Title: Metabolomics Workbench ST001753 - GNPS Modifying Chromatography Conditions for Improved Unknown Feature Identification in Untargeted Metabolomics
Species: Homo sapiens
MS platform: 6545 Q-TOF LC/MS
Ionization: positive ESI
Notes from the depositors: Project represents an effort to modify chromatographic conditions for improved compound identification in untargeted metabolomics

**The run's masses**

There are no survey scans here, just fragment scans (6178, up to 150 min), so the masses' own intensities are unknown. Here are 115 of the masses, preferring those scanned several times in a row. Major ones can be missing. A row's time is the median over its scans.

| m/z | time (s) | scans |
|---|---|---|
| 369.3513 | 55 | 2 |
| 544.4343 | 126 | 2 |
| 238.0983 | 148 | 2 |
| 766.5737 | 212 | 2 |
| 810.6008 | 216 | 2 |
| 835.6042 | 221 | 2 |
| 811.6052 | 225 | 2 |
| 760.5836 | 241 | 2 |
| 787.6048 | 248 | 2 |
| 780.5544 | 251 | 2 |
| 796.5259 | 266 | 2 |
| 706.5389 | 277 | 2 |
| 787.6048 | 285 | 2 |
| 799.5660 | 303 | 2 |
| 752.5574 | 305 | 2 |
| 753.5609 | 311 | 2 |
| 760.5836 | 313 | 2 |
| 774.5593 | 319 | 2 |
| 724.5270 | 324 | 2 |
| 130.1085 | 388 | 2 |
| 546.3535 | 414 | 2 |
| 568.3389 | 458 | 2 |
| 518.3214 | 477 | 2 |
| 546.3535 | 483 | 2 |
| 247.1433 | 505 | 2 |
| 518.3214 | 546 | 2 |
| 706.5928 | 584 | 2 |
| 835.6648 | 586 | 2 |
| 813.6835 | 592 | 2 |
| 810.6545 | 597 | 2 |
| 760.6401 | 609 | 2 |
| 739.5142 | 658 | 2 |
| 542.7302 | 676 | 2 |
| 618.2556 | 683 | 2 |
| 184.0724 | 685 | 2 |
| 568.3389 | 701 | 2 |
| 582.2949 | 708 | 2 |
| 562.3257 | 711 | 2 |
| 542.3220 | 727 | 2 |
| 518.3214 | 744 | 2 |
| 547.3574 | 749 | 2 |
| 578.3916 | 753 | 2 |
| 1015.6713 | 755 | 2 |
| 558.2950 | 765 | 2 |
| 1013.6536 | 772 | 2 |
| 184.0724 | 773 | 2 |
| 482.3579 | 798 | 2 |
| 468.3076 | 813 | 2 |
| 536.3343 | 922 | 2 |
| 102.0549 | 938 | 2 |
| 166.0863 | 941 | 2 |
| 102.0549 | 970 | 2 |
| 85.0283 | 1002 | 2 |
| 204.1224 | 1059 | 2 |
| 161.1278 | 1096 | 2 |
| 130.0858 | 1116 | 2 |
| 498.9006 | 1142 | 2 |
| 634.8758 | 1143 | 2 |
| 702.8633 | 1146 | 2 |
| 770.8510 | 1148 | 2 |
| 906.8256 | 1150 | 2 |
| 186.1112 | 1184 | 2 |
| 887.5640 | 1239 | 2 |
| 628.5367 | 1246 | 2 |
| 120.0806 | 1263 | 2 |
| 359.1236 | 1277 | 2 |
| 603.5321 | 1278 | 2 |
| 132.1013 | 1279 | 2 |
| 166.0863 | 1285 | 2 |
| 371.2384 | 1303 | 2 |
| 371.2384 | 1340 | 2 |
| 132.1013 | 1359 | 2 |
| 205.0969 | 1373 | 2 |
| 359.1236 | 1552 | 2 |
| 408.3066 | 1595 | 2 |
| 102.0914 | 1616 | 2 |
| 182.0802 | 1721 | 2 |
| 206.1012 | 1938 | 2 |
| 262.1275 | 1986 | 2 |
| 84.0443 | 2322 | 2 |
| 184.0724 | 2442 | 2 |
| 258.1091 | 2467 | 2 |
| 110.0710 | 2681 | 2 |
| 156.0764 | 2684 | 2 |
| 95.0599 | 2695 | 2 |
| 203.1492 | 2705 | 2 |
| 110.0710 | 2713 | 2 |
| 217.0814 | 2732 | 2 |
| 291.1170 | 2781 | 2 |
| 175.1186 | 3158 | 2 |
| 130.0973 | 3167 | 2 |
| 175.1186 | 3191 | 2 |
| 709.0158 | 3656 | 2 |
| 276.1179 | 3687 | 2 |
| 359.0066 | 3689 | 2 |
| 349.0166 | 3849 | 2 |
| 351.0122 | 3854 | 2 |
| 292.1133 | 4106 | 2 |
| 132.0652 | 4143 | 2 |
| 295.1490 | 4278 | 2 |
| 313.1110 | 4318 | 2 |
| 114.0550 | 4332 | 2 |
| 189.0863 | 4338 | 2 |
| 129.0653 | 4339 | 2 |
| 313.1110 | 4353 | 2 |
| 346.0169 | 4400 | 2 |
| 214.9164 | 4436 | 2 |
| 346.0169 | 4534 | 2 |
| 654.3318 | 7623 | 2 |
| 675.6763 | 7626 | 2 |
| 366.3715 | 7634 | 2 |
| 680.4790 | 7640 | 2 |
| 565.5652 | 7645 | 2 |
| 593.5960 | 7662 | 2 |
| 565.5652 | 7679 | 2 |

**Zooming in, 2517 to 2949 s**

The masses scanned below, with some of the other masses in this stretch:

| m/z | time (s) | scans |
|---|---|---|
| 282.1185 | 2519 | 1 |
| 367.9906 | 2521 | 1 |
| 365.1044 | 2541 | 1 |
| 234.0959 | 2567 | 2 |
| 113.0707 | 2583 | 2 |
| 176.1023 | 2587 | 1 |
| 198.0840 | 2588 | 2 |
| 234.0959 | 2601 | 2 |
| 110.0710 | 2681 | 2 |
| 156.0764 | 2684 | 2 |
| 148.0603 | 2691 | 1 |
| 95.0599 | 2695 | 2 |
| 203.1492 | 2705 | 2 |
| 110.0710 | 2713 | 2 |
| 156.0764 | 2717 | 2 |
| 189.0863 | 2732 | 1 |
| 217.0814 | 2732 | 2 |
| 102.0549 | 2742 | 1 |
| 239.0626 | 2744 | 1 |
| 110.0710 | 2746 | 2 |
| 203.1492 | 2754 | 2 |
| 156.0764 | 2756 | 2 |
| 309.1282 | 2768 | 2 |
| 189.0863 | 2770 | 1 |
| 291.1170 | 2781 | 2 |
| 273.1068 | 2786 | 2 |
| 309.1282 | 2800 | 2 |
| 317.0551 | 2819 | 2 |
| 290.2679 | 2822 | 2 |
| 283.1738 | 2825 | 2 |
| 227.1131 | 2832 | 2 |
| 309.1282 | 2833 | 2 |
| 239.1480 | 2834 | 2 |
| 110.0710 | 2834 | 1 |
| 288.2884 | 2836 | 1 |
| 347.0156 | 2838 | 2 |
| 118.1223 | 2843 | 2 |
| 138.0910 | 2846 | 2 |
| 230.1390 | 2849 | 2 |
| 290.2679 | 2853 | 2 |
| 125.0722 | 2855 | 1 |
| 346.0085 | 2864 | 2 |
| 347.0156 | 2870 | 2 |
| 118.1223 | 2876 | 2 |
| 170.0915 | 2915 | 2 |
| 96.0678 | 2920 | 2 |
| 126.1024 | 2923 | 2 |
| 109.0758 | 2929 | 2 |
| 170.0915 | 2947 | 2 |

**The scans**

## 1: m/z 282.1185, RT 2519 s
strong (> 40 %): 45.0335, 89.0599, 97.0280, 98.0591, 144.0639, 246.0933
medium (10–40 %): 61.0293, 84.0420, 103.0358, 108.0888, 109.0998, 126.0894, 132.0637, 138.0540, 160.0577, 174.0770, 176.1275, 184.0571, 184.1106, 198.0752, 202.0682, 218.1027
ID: Best ion formula, uncertain: C11H16N5O4+. (p = 0.56).
Annotated peaks:
218.1027 C10H12N5O+ loss of CH2O2 + H2O
202.0682 C6H10N4O4+•
198.0752 C9H12NO4+ loss of C2H4N4
174.0770 C8H8N5+ loss of C3H8O4
138.0540 C7H8NO2+ loss of C4H8N4O2
98.0591 C5H8NO+ loss of C6H8N4O3
97.0280 C5H5O2+ loss of C6H11N5O2
89.0599 C4H9O2+ loss of C7H7N5O2
61.0293 C2H5O2+
45.0335 C2H5O+

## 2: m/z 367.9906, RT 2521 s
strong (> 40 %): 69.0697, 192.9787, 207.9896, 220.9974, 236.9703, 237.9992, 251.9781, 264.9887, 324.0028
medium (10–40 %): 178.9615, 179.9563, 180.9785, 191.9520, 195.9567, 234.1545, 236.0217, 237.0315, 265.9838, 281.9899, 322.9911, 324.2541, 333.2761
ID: Mass differences fit CO2 to 324.0028, C3H2O3 to 281.9899. Low-mass fragments fit 69.0697 C5H9+.

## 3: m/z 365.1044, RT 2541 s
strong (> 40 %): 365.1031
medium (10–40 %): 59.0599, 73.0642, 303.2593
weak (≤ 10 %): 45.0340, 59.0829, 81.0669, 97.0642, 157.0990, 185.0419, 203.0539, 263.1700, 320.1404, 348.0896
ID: Mass differences fit C6H12O6 to 185.0419. Low-mass fragments fit 59.0599 C2H7N2+, 45.0340 C2H5O+.

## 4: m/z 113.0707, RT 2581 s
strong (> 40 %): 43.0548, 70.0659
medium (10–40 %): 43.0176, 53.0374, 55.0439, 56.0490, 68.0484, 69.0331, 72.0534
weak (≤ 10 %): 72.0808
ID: Likely formula C5H8N2O ([M+H]+, ion C5H9N2O+). (p = 0.88).
Annotated peaks:
70.0659 C4H8N+ loss of HNCO
69.0331 C4H5O+ loss of CH4N2
68.0484 C4H6N+ loss of CH3NO
56.0490 C3H6N+ loss of C2H3NO
43.0548 C3H7+ loss of C2H2N2O
43.0176 C2H3O+ loss of C3H6N2

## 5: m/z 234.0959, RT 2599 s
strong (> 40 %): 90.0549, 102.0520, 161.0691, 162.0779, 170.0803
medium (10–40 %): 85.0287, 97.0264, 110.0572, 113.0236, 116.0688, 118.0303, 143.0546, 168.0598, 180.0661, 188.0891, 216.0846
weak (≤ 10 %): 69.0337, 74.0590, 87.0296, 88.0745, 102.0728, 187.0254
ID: The ion is C9H16NO6+.

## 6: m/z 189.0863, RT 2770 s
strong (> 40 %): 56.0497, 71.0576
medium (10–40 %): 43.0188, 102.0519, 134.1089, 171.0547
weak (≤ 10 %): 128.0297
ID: Likely formula C7H12N2O4 ([M+H]+, ion C7H13N2O4+). (p = 0.87).
Annotated peaks:
56.0497 C3H6N+ loss of C4H7NO4
43.0188 C2H3O+ loss of C5H10N2O3

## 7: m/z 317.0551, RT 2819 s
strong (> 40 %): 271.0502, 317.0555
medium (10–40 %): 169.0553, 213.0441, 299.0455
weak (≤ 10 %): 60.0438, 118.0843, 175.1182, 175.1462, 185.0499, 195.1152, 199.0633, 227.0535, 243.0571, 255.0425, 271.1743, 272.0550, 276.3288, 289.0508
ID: Mass differences fit H2O to 299.0455, CH2O2 to 271.0502. Formula candidates: C12H15Cl2N4O2+, score 0.31.

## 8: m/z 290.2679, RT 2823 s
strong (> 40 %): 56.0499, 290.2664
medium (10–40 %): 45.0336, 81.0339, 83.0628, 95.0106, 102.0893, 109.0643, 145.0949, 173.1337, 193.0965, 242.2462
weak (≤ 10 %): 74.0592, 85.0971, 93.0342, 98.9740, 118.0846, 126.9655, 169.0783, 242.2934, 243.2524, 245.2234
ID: Best ion formula, uncertain: C16H36NO3+. This spectrum alone may not be enough to confirm it. (p = 0.67).
Annotated peaks:
290.2664 C16H36NO3+ precursor
242.2462 C15H32NO+ loss of CH4O2
109.0643 C7H9O+
81.0339 C5H5O+
74.0592 C3H8NO+
56.0499 C3H6N+
45.0336 C2H5O+
Ranked candidates for C16H35NO3 [M+H]+:
N,N-bis(2-hydroxyethyl)dodecan-1-amine oxide, CCCCCCCCCCCC[N+]([O-])(CCO)CCO 41%
not listed 59%

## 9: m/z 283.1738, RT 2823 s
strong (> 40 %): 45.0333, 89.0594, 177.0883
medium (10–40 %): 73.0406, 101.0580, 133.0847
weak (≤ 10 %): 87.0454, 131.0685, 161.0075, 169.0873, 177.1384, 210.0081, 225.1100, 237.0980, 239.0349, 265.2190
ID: Tentatively Hexaethylene glycol, OCCOCCOCCOCCOCCOCCO (C12H26O7, [M+H]+). This spectrum alone may not be enough to confirm it. (p = 0.59).
Annotated peaks:
133.0847 C6H13O3+ loss of C6H14O4
89.0594 C4H9O2+ loss of C8H18O5
45.0333 C2H5O+
Ranked candidates for C12H26O7 [M+H]+:
Hexaethylene glycol, OCCOCCOCCOCCOCCOCCO 59%
not listed 41%

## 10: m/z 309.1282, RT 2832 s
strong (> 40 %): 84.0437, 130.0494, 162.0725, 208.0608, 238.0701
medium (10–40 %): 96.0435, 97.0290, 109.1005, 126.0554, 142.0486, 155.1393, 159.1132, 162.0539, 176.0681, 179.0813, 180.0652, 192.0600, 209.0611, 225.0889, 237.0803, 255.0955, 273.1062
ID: Best ion formula, uncertain: C11H21N2O8+. (p = 0.57).
Annotated peaks:
273.1062 C11H17N2O6+ loss of 2 H2O
255.0955 C11H15N2O5+ loss of 3 H2O
238.0701 C11H12NO5+
208.0608 C10H10NO4+
180.0652 C9H10NO3+
179.0813 C9H11N2O2+
162.0539 C9H8NO2+
159.1132 C7H15N2O2+ loss of C4H6O6
142.0486 C6H8NO3+ loss of C5H13NO5
130.0494 C5H8NO3+ loss of C6H13NO5
126.0554 C6H8NO2+ loss of C5H13NO6
109.1005 C8H13+
97.0290 C5H5O2+
96.0435 C5H6NO+
84.0437 C4H6NO+

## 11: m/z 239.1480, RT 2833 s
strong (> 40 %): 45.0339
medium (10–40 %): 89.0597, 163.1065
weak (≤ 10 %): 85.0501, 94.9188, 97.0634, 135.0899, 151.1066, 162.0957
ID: Tentatively pentaethylene glycol, OCCOCCOCCOCCOCCO (C10H22O6, [M+H]+). A better scan would help confirm this. (p = 0.57).
Annotated peaks:
89.0597 C4H9O2+ loss of C6H14O4
45.0339 C2H5O+ loss of C8H18O5
Ranked candidates for C10H22O6 [M+H]+:
pentaethylene glycol, OCCOCCOCCOCCOCCO 57%
not listed 43%

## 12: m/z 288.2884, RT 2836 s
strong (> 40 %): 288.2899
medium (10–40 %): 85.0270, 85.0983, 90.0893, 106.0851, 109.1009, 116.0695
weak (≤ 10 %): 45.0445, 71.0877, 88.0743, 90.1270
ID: Best ion formula, uncertain: C17H38NO2+.

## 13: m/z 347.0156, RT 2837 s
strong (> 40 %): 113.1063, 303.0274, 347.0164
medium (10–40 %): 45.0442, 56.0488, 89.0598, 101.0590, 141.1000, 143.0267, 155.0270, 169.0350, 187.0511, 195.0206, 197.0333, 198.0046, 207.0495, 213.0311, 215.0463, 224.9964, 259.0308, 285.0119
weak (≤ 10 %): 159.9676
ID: Mass differences fit CO2 to 303.0274. Low-mass fragments fit 113.1063 C6H13N2+, 89.0598 C4H9O2+, 56.0488 C3H6N+. Commonly read as 89.0598 (polyethylene glycol unit), though other structures fit. Formula candidates: C9H14N2NaO7P2+, score 0.11.

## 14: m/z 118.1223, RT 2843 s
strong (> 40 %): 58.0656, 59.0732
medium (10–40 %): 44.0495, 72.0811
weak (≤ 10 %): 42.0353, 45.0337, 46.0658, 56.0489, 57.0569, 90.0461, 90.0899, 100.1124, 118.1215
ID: Likely N,N-Diethylethanolamine, CCN(CC)CCO (C6H15NO, [M+H]+). (p = 0.80). Likely class: Organonitrogen compounds.
Annotated peaks:
118.1215 C6H16NO+ precursor
100.1124 C6H14N+ loss of H2O
72.0811 C4H10N+ loss of C2H6O
58.0656 C3H8N+ loss of C3H8O
45.0337 C2H5O+ loss of C4H11N
44.0495 C2H6N+ loss of C4H10O
Ranked candidates for C6H15NO [M+H]+:
N,N-Diethylethanolamine, CCN(CC)CCO 80%
not listed 20%

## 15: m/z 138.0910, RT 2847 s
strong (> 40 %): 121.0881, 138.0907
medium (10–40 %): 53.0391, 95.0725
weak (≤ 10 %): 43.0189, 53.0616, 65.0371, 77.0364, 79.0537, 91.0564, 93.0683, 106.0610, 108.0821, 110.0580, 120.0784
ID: Likely formula C8H11NO ([M+H]+, ion C8H12NO+). (p = 0.71).
Annotated peaks:
138.0907 C8H12NO+ precursor
121.0881 C8H11N+•
79.0537 C6H7+ loss of C2H5NO
53.0391 C4H5+ loss of C4H7NO
Ranked candidates:
2,4,6-Trimethylpyridine 1-oxide, Cc1cc(C)[n+]([O-])c(C)c1 as [M+H]+ 25%
1-hydroxy-2,4,5-trimethylpyridin-1-ium, Cc1cc(C)[n+](O)cc1C as [M]+ 13%
1-hydroxy-2,3,6-trimethylpyridin-1-ium, Cc1ccc(C)[n+](O)c1C as [M]+ 9%
1-hydroxy-2,3,4-trimethylpyridin-1-ium, Cc1cc[n+](O)c(C)c1C as [M]+ 7%
2,3,5-trimethyl-1-oxidopyridin-1-ium, Cc1cc(C)c(C)[n+]([O-])c1 as [M+H]+ 4%
not listed 42%

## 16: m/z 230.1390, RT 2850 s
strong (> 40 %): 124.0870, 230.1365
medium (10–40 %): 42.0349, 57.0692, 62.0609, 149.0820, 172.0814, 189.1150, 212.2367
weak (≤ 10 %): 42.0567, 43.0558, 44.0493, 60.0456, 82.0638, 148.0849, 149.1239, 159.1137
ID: Low-mass fragments fit 62.0609 C2H8NO+, 57.0692 C4H9+, 44.0493 C2H6N+.

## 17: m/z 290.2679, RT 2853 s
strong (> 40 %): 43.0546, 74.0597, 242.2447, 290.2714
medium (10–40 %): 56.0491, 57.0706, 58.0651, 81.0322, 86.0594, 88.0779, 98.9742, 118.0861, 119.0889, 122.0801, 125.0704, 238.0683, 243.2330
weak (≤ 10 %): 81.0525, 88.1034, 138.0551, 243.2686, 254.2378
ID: Low-mass fragments fit 122.0801 C4H12NO3+, 118.0861 C5H12NO2+, 86.0594 C4H8NO+, 74.0597 C3H8NO+, 58.0651 C3H8N+, 57.0706 C4H9+, 56.0491 C3H6N+, 43.0546 C3H7+.

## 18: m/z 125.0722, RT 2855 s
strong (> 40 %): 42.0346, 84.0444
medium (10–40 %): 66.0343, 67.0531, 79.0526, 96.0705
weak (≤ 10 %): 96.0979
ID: Best ion formula, uncertain: C6H9N2O+. (p = 0.88).
Annotated peaks:
84.0444 C4H6NO+ loss of C2H3N
67.0531 C5H7+ loss of CH2N2O
66.0343 C4H4N+ loss of C2H5NO
42.0346 C2H4N+ loss of C4H5NO

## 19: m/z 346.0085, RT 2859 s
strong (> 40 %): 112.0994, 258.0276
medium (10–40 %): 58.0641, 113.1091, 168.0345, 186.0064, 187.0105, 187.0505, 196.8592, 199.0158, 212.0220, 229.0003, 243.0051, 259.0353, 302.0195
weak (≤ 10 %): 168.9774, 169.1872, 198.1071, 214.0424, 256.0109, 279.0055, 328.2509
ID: Mass differences fit CO2 to 302.0195. Low-mass fragments fit 58.0641 C3H8N+.

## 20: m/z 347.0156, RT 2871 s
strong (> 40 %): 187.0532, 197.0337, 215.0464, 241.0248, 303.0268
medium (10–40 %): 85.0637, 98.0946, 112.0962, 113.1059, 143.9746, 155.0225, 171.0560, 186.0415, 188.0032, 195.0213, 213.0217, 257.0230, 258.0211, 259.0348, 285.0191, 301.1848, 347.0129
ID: Mass differences fit CO2 to 303.0268.

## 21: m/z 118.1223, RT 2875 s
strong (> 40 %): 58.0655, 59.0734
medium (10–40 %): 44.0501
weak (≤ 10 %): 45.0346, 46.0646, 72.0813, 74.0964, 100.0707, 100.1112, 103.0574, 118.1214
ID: Likely N,N-Diethylethanolamine, CCN(CC)CCO (C6H15NO, [M+H]+). (p = 0.80).
Annotated peaks:
118.1214 C6H16NO+ precursor
100.1112 C6H14N+ loss of H2O
74.0964 C4H12N+ loss of C2H4O
72.0813 C4H10N+ loss of C2H6O
58.0655 C3H8N+ loss of C3H8O
44.0501 C2H6N+ loss of C4H10O
Ranked candidates for C6H15NO [M+H]+:
N,N-Diethylethanolamine, CCN(CC)CCO 80%
not listed 20%

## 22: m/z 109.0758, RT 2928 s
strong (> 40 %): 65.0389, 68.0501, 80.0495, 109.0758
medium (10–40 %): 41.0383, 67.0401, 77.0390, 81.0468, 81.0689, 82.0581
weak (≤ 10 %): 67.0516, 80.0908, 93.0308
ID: The ion is C6H9N2+. (p = 1.00).
Annotated peaks:
109.0758 C6H9N2+ precursor
80.0495 C5H6N+ loss of CH3N
68.0501 C4H6N+ loss of C2H3N
65.0389 C5H5+ loss of CH4N2
41.0383 C3H5+ loss of C3H4N2

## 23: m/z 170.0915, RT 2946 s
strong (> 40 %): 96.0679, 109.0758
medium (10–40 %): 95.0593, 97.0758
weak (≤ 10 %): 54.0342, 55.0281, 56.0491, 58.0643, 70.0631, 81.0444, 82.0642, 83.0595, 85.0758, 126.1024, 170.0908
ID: C7H11N3O2, seen as [M+H]+. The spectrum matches 3-methylhistidine, Cn1cncc1CC(N)C(=O)O (MSI level 2). The isomer 1-Methyl-L-histidine (Cn1cnc(CC(N)C(=O)O)c1) fits about as well.
Annotated peaks:
170.0908 C7H12N3O2+ precursor
126.1024 C6H12N3+ loss of CO2
109.0758 C6H9N2+ loss of CH3NO2
97.0758 C5H9N2+ loss of C2H3NO2
95.0593 C5H7N2+ loss of C2H5NO2

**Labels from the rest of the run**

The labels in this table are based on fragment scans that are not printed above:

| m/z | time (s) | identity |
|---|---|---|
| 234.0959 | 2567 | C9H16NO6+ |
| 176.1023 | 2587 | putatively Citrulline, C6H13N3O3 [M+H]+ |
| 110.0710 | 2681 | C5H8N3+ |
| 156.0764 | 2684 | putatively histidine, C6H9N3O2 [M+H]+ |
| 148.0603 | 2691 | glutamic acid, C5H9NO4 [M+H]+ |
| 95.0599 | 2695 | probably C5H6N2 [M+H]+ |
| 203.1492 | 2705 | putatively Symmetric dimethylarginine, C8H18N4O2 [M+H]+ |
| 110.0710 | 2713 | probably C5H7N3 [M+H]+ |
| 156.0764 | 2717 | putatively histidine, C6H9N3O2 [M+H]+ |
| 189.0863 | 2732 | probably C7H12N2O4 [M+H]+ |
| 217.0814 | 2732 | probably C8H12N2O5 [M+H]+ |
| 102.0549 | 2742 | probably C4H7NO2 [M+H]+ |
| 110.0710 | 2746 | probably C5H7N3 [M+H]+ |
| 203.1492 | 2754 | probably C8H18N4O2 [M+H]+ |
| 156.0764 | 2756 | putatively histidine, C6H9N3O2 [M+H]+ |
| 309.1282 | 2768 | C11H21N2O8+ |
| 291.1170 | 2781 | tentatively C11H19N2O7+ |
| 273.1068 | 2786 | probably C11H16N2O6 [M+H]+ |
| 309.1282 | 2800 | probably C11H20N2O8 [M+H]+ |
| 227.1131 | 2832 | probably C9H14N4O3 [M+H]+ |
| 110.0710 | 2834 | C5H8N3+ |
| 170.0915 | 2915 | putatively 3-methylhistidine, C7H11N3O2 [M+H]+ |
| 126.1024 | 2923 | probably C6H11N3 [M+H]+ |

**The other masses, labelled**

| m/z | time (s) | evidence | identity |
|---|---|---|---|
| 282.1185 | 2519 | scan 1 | tentatively C11H16N5O4+ |
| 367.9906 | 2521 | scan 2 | unknown |
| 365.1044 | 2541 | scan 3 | unknown |
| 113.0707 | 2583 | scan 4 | probably C5H8N2O [M+H]+ |
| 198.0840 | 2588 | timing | probably [M+Na]+ of the molecule that gives 176.1023 (putatively Citrulline) |
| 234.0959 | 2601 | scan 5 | probably C9H16NO6+ |
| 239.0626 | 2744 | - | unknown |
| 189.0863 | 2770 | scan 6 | probably C7H12N2O4 [M+H]+ |
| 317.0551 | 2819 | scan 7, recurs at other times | unknown (perhaps background, or a peak's tail) |
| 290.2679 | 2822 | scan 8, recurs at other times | tentatively C16H36NO3+ (perhaps background, or a peak's tail) |
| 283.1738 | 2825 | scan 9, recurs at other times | tentatively Hexaethylene glycol, C12H26O7 [M+H]+, usually a lab contaminant (perhaps background, or a peak's tail) |
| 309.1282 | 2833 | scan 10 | tentatively C11H21N2O8+ |
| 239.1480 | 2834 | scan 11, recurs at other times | tentatively pentaethylene glycol, C10H22O6 [M+H]+, usually a lab contaminant (perhaps background, or a peak's tail) |
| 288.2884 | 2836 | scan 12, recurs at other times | tentatively C17H38NO2+ (perhaps background, or a peak's tail) |
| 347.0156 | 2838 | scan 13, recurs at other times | unknown (perhaps background, or a peak's tail) |
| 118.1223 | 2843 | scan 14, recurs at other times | likely N,N-Diethylethanolamine, C6H15NO [M+H]+, usually a lab contaminant (perhaps background, or a peak's tail) |
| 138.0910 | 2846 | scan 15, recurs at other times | probably C8H11NO [M+H]+ (perhaps background, or a peak's tail) |
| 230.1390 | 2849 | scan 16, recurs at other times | unknown (perhaps background, or a peak's tail) |
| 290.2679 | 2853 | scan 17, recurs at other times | unknown (perhaps background, or a peak's tail) |
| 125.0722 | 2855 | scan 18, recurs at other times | tentatively C6H9N2O+ (perhaps background, or a peak's tail) |
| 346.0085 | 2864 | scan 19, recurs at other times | unknown (perhaps background, or a peak's tail) |
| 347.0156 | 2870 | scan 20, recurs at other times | unknown (perhaps background, or a peak's tail) |
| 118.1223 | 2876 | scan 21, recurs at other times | likely N,N-Diethylethanolamine, C6H15NO [M+H]+, usually a lab contaminant (perhaps background, or a peak's tail) |
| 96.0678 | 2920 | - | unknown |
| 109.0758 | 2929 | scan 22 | C6H9N2+ |
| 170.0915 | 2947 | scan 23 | putatively 3-methylhistidine or an isomer, C7H11N3O2 [M+H]+ |

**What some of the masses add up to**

- At 2587 s, 2 masses probably come from one molecule, putatively Citrulline (C6H13N3O3): 176.1023 [M+H]+ and 198.0840 [M+Na]+.